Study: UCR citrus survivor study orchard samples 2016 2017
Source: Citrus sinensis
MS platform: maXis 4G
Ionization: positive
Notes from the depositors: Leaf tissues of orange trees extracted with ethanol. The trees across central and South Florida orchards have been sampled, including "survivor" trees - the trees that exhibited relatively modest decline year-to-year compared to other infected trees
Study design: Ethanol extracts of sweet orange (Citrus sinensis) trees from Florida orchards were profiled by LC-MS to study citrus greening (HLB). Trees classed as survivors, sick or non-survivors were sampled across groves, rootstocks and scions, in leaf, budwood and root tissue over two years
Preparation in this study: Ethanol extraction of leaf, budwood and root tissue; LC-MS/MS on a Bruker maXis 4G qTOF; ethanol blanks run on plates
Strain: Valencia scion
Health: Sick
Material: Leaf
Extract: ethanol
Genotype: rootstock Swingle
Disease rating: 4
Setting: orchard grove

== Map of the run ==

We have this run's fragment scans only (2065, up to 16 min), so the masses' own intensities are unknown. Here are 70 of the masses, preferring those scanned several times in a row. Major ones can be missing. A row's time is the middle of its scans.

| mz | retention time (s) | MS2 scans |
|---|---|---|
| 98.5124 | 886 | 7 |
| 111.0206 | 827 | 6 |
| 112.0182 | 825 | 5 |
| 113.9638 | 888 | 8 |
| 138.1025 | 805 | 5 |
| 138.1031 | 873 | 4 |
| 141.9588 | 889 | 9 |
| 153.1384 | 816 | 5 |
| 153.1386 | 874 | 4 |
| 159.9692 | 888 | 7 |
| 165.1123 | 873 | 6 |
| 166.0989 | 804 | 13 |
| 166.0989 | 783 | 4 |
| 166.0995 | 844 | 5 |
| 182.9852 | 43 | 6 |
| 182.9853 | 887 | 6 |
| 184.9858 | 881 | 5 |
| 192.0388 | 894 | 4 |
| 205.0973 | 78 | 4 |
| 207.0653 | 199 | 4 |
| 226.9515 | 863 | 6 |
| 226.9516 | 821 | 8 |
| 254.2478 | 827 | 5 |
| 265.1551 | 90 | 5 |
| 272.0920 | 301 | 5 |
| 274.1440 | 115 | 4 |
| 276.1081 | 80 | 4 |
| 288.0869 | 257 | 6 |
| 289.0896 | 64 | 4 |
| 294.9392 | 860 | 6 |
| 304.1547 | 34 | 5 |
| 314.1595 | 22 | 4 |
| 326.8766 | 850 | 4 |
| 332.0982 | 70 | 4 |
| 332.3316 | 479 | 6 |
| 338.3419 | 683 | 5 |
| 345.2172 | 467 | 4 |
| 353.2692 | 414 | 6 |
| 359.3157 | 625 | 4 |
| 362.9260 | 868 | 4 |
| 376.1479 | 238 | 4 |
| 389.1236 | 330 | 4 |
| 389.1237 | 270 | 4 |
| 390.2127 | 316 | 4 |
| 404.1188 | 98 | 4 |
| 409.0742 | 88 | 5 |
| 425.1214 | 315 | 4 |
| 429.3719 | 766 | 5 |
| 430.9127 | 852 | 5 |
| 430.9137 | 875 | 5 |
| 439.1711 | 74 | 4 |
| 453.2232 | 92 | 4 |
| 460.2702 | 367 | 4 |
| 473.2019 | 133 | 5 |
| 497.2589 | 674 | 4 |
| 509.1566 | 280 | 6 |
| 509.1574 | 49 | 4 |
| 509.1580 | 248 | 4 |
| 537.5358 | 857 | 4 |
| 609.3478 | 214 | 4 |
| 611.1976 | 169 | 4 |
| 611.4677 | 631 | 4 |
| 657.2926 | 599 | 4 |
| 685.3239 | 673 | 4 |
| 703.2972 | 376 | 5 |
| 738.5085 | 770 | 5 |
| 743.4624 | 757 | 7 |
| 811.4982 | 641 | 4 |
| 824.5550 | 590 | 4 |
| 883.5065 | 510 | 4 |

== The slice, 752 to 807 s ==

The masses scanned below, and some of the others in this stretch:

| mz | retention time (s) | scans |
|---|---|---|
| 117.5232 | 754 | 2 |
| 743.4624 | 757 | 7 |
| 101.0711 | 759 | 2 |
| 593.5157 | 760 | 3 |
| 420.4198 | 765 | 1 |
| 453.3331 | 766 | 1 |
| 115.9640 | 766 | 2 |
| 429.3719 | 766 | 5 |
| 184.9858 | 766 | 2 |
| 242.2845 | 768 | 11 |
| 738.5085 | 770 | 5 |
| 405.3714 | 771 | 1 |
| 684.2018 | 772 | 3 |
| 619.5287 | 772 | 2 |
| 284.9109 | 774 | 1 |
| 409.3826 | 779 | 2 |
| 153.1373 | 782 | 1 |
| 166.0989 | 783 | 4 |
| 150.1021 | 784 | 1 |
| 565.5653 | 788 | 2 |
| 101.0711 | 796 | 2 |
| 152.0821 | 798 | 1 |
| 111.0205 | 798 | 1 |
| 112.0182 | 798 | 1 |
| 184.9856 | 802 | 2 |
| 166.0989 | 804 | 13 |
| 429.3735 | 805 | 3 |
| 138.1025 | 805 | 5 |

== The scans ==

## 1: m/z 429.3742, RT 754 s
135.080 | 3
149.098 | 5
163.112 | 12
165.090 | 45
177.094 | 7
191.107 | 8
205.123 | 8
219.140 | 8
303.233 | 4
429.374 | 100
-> The ion is C29H49O2+. Confidence 0.98. Class: Prenol lipids.
Annotated peaks: 135.080 C9H11O+; 163.112 C11H15O+; 165.090 C10H13O2+; 191.107 C12H15O2+; 205.123 C13H17O2+; 303.233 C20H31O2+; 429.374 precursor
Possible structures for C29H48O2 [M+H]+ (probability): 0.26 Cc1c(C)c2c(c(C)c1O)CCC(C)(C=CCC(C)CCCC(C)CCCC(C)C)O2; 0.74 other

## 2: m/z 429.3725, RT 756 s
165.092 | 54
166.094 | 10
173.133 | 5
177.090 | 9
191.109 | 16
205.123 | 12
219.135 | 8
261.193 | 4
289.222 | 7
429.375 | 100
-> The ion is C29H49O2+. Confidence 0.99.
Annotated peaks: 165.092 C10H13O2+; 173.133 C13H17+; 177.090 C11H13O2+; 205.123 C13H17O2+; 429.375 precursor

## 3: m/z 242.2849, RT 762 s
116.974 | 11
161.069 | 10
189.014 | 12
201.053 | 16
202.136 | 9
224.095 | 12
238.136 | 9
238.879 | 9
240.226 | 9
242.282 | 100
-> Ion formula probably C16H36N+. This scan alone may not settle the call.

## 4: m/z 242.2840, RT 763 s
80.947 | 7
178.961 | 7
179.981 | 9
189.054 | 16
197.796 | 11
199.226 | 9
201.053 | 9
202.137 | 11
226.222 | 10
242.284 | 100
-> Ion formula probably C16H36N+.

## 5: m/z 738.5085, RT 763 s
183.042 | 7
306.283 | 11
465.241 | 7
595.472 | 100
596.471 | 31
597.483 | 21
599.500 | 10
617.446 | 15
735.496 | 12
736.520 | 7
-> The ion is C41H73NO8P+. Confidence 0.92. Class: Glycerophospholipids.
Annotated peaks: 465.241 C25H38O6P+; 599.500 C39H67O4+

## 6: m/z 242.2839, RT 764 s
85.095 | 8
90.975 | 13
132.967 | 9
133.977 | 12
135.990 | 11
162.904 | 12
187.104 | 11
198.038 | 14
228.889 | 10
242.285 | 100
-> Ion formula probably C16H36N+.

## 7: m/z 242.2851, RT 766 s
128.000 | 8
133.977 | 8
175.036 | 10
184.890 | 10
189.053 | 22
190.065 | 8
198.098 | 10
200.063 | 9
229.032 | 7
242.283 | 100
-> Ion formula probably C16H36N+. This scan alone may not settle the call.

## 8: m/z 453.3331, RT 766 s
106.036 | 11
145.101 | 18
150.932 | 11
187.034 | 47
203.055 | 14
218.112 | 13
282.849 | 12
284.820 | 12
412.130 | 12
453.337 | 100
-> Low-mass fragments fit 145.101 C11H13+.

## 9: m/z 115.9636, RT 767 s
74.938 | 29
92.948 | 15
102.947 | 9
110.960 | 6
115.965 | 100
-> Likely inorganic or metal-containing ion. Confidence 0.80.

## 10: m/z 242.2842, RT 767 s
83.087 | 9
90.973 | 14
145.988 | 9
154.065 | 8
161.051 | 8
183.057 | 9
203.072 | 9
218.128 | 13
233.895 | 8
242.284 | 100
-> Ion formula probably C16H36N+.

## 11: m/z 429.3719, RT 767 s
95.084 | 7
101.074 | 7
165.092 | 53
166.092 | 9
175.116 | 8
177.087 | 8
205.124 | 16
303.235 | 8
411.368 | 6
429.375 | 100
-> The ion is C29H49O2+.

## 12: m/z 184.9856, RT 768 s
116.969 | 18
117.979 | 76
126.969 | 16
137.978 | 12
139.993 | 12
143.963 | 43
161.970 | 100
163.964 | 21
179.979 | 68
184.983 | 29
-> Likely inorganic or metal-containing ion. Confidence 0.80.

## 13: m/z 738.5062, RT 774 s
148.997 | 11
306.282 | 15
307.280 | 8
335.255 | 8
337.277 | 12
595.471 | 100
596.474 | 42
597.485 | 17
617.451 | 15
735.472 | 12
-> Tentatively the lipid PE 36:5 (C41H72NO8P, [M+H]+). Confidence 0.63.
Annotated peaks: 335.255 C21H35O3+; 617.451 C34H66O7P+

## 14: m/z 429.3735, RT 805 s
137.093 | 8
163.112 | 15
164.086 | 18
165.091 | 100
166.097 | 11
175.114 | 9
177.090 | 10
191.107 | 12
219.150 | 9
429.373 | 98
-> The ion is C29H49O2+. Confidence 0.99.
Annotated peaks: 163.112 C11H15O+; 165.091 C10H13O2+; 177.090 C11H13O2+; 191.107 C12H15O2+; 429.373 precursor

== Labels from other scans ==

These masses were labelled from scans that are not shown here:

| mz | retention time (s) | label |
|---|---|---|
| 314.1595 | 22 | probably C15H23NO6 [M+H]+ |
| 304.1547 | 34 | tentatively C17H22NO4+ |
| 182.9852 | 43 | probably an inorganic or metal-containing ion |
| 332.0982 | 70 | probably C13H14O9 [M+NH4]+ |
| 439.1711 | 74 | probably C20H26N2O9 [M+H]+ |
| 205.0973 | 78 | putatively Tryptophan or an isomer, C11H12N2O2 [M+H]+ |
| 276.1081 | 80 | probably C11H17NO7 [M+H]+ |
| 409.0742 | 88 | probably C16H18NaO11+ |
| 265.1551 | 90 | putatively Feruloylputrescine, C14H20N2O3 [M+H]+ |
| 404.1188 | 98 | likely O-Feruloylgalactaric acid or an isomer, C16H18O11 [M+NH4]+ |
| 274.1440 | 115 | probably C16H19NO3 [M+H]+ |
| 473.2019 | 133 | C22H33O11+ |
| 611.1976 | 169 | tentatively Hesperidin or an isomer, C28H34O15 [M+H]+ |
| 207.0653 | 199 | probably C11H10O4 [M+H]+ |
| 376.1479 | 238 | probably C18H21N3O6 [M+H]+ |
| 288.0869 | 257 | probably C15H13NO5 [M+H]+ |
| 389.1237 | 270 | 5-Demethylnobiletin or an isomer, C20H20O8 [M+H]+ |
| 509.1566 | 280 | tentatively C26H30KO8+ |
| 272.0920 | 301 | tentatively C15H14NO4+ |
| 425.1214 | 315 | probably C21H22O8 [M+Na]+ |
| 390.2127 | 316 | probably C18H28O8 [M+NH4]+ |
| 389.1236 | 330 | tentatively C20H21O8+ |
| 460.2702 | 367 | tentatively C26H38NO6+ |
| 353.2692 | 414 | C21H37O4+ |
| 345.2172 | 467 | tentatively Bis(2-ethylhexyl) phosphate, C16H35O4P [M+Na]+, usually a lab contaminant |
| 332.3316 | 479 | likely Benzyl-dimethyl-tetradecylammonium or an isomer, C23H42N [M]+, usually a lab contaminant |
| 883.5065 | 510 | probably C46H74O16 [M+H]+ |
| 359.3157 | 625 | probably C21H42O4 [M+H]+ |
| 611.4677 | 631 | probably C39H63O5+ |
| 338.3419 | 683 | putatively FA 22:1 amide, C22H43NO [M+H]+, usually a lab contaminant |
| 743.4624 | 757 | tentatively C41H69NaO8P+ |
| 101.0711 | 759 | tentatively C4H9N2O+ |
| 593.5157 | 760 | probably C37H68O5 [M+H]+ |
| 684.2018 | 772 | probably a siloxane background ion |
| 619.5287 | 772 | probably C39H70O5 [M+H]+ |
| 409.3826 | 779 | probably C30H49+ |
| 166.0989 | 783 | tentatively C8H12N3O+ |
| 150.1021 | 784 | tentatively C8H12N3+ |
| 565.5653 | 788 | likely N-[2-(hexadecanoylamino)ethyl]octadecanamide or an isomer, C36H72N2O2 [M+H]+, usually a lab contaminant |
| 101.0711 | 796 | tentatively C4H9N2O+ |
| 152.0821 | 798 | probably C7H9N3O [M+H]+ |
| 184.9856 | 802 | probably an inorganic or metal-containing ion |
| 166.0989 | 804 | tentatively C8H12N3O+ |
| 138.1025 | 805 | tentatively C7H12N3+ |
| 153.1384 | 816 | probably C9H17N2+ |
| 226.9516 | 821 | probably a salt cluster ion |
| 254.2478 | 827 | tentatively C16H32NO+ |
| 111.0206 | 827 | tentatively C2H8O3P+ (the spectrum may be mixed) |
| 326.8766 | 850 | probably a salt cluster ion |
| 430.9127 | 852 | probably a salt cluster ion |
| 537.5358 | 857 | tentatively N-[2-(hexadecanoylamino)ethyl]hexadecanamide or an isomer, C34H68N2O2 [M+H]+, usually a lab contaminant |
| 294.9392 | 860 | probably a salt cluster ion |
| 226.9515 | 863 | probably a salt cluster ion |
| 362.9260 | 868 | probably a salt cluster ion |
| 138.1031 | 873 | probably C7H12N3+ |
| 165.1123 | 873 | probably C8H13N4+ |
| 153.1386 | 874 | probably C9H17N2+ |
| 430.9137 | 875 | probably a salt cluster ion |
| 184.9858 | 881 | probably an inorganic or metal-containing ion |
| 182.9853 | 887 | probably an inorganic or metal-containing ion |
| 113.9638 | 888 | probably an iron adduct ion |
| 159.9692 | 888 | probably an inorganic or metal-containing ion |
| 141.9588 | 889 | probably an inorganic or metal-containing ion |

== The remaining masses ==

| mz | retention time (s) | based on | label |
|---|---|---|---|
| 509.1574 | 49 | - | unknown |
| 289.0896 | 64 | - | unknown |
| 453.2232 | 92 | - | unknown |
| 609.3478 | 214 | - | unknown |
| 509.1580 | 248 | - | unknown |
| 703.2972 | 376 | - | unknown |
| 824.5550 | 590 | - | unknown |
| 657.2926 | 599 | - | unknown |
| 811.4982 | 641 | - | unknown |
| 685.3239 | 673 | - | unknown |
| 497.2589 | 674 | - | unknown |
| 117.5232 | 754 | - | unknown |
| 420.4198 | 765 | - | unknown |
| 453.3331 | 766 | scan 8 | unknown |
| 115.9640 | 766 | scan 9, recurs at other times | probably an inorganic or metal-containing ion (perhaps background, or a peak's tail) |
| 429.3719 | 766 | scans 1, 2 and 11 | C29H49O2+ |
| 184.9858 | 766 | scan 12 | probably an inorganic or metal-containing ion |
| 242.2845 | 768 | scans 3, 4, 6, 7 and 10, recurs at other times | tentatively C16H36N+ (perhaps background, or a peak's tail) |
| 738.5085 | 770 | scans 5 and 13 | tentatively PE 36:5, C41H72NO8P [M+H]+ |
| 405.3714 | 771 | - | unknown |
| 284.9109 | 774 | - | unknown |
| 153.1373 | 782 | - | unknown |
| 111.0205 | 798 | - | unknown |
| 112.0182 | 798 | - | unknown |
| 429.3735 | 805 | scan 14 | C29H49O2+ |
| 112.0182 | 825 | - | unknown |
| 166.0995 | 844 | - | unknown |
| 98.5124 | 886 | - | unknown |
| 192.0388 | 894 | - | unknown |